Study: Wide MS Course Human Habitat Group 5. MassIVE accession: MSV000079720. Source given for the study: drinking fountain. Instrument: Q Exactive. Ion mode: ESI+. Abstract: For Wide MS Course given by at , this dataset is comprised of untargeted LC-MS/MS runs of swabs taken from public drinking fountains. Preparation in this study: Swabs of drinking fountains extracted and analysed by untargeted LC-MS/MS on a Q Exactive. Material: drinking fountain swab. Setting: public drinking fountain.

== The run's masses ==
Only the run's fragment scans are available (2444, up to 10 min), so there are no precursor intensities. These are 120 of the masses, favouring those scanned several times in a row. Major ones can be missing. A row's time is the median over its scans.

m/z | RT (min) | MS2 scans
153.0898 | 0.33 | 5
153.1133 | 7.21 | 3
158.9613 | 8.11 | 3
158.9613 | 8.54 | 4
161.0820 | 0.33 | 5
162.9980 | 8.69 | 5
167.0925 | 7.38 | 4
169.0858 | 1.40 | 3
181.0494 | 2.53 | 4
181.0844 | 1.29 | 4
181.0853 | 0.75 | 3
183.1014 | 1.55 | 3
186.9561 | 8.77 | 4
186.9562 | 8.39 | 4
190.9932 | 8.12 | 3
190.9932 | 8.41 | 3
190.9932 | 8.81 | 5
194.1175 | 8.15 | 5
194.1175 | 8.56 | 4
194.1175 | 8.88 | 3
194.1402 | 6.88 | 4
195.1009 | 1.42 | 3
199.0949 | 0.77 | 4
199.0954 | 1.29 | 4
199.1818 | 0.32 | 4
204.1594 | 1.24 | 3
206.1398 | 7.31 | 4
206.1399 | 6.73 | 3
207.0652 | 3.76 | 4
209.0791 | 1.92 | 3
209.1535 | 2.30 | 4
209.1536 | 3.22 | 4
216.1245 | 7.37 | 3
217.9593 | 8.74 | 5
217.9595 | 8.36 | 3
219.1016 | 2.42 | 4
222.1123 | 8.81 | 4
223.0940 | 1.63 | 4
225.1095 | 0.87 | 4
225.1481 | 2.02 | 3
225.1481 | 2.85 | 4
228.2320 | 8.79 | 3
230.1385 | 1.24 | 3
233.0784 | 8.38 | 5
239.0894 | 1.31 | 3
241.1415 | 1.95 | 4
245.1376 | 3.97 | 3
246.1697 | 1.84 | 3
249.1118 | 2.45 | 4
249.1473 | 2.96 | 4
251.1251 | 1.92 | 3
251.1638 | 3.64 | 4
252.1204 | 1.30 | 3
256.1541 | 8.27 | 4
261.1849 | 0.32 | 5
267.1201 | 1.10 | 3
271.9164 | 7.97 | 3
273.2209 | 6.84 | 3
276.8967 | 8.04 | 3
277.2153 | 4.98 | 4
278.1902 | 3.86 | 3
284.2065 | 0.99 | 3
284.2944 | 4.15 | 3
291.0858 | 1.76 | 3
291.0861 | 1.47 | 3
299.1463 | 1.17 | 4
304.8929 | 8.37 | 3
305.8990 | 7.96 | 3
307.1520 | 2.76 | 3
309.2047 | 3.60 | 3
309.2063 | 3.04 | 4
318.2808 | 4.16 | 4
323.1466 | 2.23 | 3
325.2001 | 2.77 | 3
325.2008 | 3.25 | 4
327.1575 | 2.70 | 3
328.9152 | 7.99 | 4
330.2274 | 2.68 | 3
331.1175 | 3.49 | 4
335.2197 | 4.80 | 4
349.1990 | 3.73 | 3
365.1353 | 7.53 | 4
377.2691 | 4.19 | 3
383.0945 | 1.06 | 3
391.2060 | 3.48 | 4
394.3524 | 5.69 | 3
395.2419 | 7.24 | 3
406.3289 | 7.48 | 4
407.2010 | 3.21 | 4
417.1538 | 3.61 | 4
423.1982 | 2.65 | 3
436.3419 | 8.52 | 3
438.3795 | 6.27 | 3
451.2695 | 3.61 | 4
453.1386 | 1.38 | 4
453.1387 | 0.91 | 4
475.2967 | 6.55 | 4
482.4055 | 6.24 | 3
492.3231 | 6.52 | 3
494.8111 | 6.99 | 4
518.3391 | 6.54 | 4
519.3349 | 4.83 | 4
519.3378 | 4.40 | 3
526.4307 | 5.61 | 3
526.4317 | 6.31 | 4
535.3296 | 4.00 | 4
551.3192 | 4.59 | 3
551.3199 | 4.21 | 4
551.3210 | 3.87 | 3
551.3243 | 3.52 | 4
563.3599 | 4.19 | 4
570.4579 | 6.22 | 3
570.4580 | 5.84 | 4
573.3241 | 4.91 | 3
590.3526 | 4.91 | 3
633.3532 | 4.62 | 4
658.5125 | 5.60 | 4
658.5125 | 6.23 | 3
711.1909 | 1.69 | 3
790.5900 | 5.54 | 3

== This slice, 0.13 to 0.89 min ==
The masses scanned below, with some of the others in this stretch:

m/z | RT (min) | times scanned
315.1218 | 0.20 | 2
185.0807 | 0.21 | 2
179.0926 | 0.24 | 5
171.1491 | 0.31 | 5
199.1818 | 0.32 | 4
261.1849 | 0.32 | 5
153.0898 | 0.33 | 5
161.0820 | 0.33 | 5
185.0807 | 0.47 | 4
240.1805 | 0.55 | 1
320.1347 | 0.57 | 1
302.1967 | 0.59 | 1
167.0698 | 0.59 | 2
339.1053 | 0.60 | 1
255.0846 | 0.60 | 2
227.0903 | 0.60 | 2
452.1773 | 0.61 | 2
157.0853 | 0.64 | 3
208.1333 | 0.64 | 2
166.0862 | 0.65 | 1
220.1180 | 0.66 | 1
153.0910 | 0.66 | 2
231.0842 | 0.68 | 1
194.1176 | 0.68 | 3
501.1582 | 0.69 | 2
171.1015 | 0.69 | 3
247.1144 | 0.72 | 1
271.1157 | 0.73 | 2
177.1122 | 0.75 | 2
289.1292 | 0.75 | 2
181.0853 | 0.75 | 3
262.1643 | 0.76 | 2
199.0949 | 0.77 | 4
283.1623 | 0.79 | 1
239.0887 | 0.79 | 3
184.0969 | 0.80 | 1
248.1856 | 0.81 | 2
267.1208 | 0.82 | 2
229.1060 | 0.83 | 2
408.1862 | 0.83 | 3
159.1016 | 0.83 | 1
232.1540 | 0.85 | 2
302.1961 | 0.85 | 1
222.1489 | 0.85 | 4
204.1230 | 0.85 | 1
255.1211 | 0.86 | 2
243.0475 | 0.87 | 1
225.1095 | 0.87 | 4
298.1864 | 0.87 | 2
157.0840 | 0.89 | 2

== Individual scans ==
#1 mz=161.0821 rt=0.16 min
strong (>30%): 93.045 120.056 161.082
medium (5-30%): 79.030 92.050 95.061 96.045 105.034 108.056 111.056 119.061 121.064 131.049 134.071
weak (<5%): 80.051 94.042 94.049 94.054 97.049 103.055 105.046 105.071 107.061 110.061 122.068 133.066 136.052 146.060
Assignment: Composition C8H9N4+; not identified further. (p = 0.97).
Peaks:
  161.082 precursor
  134.071 C7H8N3+
  121.064 C6H7N3+•
  120.056 C6H6N3+
  119.061 C7H7N2+
  108.056 C5H6N3+
  107.061 C6H7N2+
  95.061 C5H7N2+
  93.045 C5H5N2+
  92.050 C6H6N+
  79.030 C4H3N2+

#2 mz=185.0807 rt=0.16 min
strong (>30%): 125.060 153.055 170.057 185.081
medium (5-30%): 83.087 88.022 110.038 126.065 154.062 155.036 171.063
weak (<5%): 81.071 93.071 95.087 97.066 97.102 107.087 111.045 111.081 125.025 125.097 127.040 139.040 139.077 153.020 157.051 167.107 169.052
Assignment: Likely formula C9H12O4 ([M+H]+, ion C9H13O4+). (p = 0.99). Likely class: Phenols.
Peaks:
  185.081 precursor
  170.057 C8H10O4+•
  154.062 C8H10O3+•
  153.055 C8H9O3+
  125.060 C7H9O2+

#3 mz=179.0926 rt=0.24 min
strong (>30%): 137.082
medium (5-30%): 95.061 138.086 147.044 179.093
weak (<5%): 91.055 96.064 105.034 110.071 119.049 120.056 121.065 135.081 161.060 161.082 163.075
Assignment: Tentative composition C8H11N4O+. (p = 0.80).
Peaks:
  179.093 precursor
  137.082 C6H9N4+
  120.056 C6H6N3+
  95.061 C5H7N2+

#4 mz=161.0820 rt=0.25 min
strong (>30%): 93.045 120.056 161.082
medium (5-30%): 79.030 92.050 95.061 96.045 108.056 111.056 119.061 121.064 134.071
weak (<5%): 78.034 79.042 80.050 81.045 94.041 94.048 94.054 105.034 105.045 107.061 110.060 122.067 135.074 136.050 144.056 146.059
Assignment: Composition C8H9N4+; not identified further. (p = 0.97).
Peaks:
  161.082 precursor
  134.071 C7H8N3+
  121.064 C6H7N3+•
  120.056 C6H6N3+
  119.061 C7H7N2+
  108.056 C5H6N3+
  107.061 C6H7N2+
  95.061 C5H7N2+
  94.041 C4H4N3+
  93.045 C5H5N2+
  92.050 C6H6N+
  79.030 C4H3N2+

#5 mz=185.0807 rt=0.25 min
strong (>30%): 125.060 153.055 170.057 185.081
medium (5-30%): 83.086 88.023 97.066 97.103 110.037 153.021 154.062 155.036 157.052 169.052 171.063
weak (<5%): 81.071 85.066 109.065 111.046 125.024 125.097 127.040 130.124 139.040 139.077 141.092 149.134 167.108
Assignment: Likely formula C9H12O4 ([M+H]+, ion C9H13O4+). (p = 0.99). Likely class: Phenols.
Peaks:
  185.081 precursor
  170.057 C8H10O4+•
  154.062 C8H10O3+•
  153.055 C8H9O3+
  125.060 C7H9O2+
  83.086 C6H11+

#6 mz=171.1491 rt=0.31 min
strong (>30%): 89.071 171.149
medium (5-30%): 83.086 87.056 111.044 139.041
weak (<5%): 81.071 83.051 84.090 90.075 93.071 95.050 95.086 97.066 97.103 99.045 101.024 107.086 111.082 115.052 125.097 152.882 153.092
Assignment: Likely formula C9H18N2O ([M+H]+, ion C9H19N2O+). (p = 0.91).
Peaks:
  171.149 precursor
  89.071 C3H9N2O+
  87.056 C3H7N2O+
  83.086 C6H11+
Structure candidates for C9H18N2O [M+H]+, most likely first:
  3-Cyclohexyl-1,1-dimethylurea, CN(C)C(=O)NC1CCCCC1, p=25%
  1-Cyclohexyl-3-ethylurea, CCNC(=O)NC1CCCCC1, p=5%
  other, p=70%

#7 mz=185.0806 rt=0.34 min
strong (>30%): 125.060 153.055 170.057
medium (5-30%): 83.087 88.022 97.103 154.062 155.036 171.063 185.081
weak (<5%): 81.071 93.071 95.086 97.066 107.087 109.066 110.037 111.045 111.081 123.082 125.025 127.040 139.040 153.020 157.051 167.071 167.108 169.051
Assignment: Likely formula C9H12O4 ([M+H]+, ion C9H13O4+). (p = 0.98). Likely class: Phenols.
Peaks:
  185.081 precursor
  170.057 C8H10O4+•
  154.062 C8H10O3+•
  153.055 C8H9O3+
  125.060 C7H9O2+

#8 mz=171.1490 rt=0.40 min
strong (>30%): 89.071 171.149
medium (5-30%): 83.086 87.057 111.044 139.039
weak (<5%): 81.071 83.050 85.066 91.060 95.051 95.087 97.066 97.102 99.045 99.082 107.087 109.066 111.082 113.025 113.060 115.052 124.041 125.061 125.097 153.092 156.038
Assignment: Likely formula C9H18N2O ([M+H]+, ion C9H19N2O+). (p = 0.90).
Peaks:
  171.149 precursor
  89.071 C3H9N2O+
  83.086 C6H11+
Structure candidates for C9H18N2O [M+H]+, most likely first:
  3-Cyclohexyl-1,1-dimethylurea, CN(C)C(=O)NC1CCCCC1, p=25%
  1-Cyclohexyl-3-ethylurea, CCNC(=O)NC1CCCCC1, p=5%
  other, p=70%

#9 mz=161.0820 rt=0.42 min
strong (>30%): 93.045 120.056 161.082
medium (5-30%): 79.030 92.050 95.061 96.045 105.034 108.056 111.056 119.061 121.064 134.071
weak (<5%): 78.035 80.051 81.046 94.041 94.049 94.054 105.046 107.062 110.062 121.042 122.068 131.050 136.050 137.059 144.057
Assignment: Composition C8H9N4+; not identified further. (p = 0.97).
Peaks:
  161.082 precursor
  134.071 C7H8N3+
  121.064 C6H7N3+•
  120.056 C6H6N3+
  119.061 C7H7N2+
  108.056 C5H6N3+
  95.061 C5H7N2+
  93.045 C5H5N2+
  92.050 C6H6N+
  79.030 C4H3N2+

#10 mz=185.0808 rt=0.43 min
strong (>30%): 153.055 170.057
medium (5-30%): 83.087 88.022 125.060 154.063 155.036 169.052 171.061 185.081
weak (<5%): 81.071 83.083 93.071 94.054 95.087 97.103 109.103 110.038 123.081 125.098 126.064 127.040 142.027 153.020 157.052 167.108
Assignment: Likely formula C9H12O4 ([M+H]+, ion C9H13O4+). (p = 0.97).
Peaks:
  185.081 precursor
  170.057 C8H10O4+•
  154.063 C8H10O3+•
  153.055 C8H9O3+
  125.060 C7H9O2+

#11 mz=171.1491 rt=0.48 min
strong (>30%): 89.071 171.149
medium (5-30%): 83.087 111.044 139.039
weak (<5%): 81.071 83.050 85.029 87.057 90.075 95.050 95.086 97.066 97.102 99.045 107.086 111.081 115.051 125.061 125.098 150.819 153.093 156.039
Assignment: Likely formula C9H18N2O ([M+H]+, ion C9H19N2O+). (p = 0.91).
Peaks:
  171.149 precursor
  89.071 C3H9N2O+
Structure candidates for C9H18N2O [M+H]+, most likely first:
  3-Cyclohexyl-1,1-dimethylurea, CN(C)C(=O)NC1CCCCC1, p=25%
  1-Cyclohexyl-3-ethylurea, CCNC(=O)NC1CCCCC1, p=5%
  other, p=70%

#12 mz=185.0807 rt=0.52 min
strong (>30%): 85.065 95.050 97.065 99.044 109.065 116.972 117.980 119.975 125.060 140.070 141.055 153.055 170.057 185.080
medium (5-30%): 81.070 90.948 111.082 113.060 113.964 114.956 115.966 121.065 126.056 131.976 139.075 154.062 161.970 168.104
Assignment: Composition C9H13O4+; not identified further. (p = 0.99).
Peaks:
  185.080 precursor
  170.057 C8H10O4+•
  154.062 C8H10O3+•
  153.055 C8H9O3+
  141.055 C7H9O3+
  139.075 C8H11O2+
  125.060 C7H9O2+
  121.065 C8H9O+
  113.060 C6H9O2+
  109.065 C7H9O+
  99.044 C5H7O2+
  97.065 C6H9O+
  95.050 C6H7O+
  85.065 C5H9O+
  81.070 C6H9+
Structure candidates for C9H12O4 [M+H]+, most likely first:
  3,4,5-Trimethoxyphenol, COc1cc(O)cc(OC)c1OC, p=7%
  Buergerinin G, CC12CC3OC(=O)CC3(CCO1)O2, p=4%
  other, p=89%

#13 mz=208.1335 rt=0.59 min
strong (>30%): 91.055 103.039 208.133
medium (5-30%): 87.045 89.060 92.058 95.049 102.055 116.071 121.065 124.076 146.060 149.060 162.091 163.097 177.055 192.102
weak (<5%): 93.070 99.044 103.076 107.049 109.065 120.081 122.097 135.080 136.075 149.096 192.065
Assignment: Composition C12H18NO2+; not identified further. (p = 0.97).
Peaks:
  208.133 precursor
  192.102 C11H14NO2+
  162.091 C10H12NO+
  149.060 C9H9O2+
  146.060 C9H8NO+
  124.076 C7H10NO+
  121.065 C8H9O+
  120.081 C8H10N+
  116.071 C5H10NO2+
  109.065 C7H9O+
  103.076 C5H11O2+
  102.055 C4H8NO2+
  99.044 C5H7O2+
  95.049 C6H7O+
  93.070 C7H9+
  91.055 C7H7+
  87.045 C4H7O2+

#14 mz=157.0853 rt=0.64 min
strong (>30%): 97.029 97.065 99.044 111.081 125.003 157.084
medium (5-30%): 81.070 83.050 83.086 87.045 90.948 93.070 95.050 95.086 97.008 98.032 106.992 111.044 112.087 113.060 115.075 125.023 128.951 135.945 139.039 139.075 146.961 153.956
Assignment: Likely formula C8H12O3 ([M+H]+, ion C8H13O3+). (p = 0.94).
Peaks:
  139.075 C8H11O2+
  115.075 C6H11O2+
  113.060 C6H9O2+
  111.081 C7H11O+
  111.044 C6H7O2+
  99.044 C5H7O2+
  97.065 C6H9O+
  97.029 C5H5O2+
  95.086 C7H11+
  95.050 C6H7O+
  93.070 C7H9+
  87.045 C4H7O2+
  83.086 C6H11+
  83.050 C5H7O+
  81.070 C6H9+

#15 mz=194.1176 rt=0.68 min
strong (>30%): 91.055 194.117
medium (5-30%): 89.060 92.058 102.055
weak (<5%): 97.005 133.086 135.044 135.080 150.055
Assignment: Composition C11H16NO2+; not identified further. (p = 0.99).
Peaks:
  194.117 precursor
  102.055 C4H8NO2+
  91.055 C7H7+

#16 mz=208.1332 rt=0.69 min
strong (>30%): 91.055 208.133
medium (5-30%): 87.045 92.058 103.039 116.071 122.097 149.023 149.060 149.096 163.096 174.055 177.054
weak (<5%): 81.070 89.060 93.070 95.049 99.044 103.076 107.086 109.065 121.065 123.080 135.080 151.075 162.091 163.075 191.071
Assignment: Composition C12H18NO2+; not identified further. (p = 0.97).
Peaks:
  208.133 precursor
  149.060 C9H9O2+
  122.097 C8H12N+
  121.065 C8H9O+
  116.071 C5H10NO2+
  109.065 C7H9O+
  95.049 C6H7O+
  91.055 C7H7+
  87.045 C4H7O2+

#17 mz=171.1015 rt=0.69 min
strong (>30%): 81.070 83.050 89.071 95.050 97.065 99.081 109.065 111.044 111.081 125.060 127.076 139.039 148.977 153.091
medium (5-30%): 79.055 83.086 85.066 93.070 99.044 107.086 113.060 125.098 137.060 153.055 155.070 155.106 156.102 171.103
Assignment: Composition C9H15O3+; not identified further. (p = 1.00).
Peaks:
  171.103 precursor
  155.070 C8H11O3+
  153.091 C9H13O2+
  137.060 C8H9O2+
  127.076 C7H11O2+
  125.060 C7H9O2+
  113.060 C6H9O2+
  111.081 C7H11O+
  111.044 C6H7O2+
  109.065 C7H9O+
  107.086 C8H11+
  99.081 C6H11O+
  99.044 C5H7O2+
  97.065 C6H9O+
  95.050 C6H7O+
  93.070 C7H9+
  83.086 C6H11+
  83.050 C5H7O+
  81.070 C6H9+
  79.055 C6H7+

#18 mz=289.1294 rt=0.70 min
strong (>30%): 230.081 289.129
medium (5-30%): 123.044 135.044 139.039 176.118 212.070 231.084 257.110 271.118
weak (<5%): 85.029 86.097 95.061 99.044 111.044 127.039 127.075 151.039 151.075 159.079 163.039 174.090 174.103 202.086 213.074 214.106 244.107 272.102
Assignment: Likely formula C14H16N4O3 ([M+H]+, ion C14H17N4O3+). (p = 0.76).
Peaks:
  289.129 precursor
  271.118 C14H15N4O2+
  230.081 C13H12NO3+
  212.070 C13H10NO2+
  176.118 C10H14N3+
  151.039 C8H7O3+
  139.039 C7H7O3+
  135.044 C8H7O2+
  127.039 C6H7O3+
  123.044 C7H7O2+
  111.044 C6H7O2+
  86.097 C5H12N+

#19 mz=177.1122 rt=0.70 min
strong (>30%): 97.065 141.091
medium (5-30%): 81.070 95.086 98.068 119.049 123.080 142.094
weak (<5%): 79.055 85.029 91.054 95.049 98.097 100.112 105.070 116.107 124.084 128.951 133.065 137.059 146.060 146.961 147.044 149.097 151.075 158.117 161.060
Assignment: Likely formula C8H16O4 ([M+H]+, ion C8H17O4+). (p = 0.97).
Peaks:
  141.091 C8H13O2+
  97.065 C6H9O+
  95.086 C7H11+
  81.070 C6H9+
Structure candidates for C8H16O4 [M+H]+, most likely first:
  CC(O)C1(O)CCC(O)OC1C (in silico), p=18%
  2,3-Dihydropyrenophorolic acid, CC(O)CCC(O)CCC(=O)O, p=4%
  other, p=78%

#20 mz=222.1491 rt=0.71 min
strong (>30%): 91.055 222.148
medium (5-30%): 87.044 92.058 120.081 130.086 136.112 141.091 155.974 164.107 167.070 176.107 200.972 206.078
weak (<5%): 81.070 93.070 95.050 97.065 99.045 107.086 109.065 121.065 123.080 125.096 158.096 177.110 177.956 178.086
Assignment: Composition C13H20NO2+; not identified further. (p = 0.97).
Peaks:
  222.148 precursor
  178.086 C10H12NO2+
  176.107 C11H14NO+
  164.107 C10H14NO+
  141.091 C8H13O2+
  136.112 C9H14N+
  130.086 C6H12NO2+
  120.081 C8H10N+
  95.050 C6H7O+
  91.055 C7H7+
  87.044 C4H7O2+

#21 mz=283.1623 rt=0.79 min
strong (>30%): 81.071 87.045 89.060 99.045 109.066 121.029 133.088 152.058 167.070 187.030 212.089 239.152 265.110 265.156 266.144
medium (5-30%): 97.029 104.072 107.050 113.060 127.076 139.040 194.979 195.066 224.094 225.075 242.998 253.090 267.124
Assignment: Fragments with one fitting formula: 89.060 C4H9O2+. Possible markers: 89.060 (polyethylene glycol unit).

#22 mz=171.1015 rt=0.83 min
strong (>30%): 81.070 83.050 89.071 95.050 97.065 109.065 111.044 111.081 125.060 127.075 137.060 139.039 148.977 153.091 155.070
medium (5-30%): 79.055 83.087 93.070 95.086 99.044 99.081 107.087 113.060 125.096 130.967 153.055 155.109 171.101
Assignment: Composition C9H15O3+; not identified further. (p = 1.00).
Peaks:
  171.101 precursor
  155.070 C8H11O3+
  153.091 C9H13O2+
  137.060 C8H9O2+
  127.075 C7H11O2+
  125.060 C7H9O2+
  113.060 C6H9O2+
  111.081 C7H11O+
  111.044 C6H7O2+
  109.065 C7H9O+
  99.081 C6H11O+
  99.044 C5H7O2+
  97.065 C6H9O+
  95.086 C7H11+
  95.050 C6H7O+
  93.070 C7H9+
  83.050 C5H7O+
  81.070 C6H9+
  79.055 C6H7+

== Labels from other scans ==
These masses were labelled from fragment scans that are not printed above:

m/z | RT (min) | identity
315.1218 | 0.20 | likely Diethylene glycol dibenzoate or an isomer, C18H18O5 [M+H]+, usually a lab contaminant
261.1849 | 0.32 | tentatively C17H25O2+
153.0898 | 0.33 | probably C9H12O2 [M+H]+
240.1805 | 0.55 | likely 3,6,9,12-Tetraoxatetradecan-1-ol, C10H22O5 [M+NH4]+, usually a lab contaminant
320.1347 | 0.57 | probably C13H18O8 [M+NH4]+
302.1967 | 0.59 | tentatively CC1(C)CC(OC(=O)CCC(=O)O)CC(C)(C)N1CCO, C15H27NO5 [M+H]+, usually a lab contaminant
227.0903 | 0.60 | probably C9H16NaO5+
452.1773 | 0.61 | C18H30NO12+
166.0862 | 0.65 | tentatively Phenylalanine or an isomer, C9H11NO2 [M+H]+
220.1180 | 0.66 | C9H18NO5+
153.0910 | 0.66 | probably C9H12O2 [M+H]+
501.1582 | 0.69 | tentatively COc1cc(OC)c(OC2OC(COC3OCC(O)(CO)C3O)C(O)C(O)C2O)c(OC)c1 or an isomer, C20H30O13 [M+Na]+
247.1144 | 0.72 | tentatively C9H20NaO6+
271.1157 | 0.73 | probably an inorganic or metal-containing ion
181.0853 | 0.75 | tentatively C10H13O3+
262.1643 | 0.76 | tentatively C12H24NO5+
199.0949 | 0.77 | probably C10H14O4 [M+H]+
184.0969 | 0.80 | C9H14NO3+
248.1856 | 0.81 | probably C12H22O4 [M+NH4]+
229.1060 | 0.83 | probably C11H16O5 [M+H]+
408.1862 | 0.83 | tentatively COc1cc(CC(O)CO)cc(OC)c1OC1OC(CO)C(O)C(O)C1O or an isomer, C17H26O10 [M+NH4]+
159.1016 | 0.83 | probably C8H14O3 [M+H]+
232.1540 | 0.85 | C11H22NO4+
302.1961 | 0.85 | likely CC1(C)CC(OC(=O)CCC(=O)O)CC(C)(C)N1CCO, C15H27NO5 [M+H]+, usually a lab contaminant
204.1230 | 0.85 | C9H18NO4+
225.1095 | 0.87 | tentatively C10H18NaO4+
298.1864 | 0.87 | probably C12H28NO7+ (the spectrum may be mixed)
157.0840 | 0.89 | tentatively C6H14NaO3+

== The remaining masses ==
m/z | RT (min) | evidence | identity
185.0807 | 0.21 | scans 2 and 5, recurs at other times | probably C9H12O4 [M+H]+ (perhaps background, or a peak's tail)
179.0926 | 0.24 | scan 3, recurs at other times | tentatively C8H11N4O+ (perhaps background, or a peak's tail)
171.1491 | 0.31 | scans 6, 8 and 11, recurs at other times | probably C9H18N2O [M+H]+ (perhaps background, or a peak's tail)
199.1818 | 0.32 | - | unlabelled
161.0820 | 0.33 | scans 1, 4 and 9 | C8H9N4+
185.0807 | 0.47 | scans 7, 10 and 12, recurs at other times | probably C9H12O4 [M+H]+ (perhaps background, or a peak's tail)
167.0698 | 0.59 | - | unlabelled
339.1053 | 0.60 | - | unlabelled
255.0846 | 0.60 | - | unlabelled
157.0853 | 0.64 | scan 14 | probably C8H12O3 [M+H]+
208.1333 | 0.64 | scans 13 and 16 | C12H18NO2+
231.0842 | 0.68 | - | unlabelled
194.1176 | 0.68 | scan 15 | C11H16NO2+
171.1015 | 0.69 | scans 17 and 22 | C9H15O3+
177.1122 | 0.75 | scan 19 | probably C8H16O4 [M+H]+
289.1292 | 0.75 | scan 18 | probably C14H16N4O3 [M+H]+
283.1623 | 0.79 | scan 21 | unlabelled
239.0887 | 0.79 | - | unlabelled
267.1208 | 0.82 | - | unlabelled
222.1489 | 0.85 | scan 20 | C13H20NO2+
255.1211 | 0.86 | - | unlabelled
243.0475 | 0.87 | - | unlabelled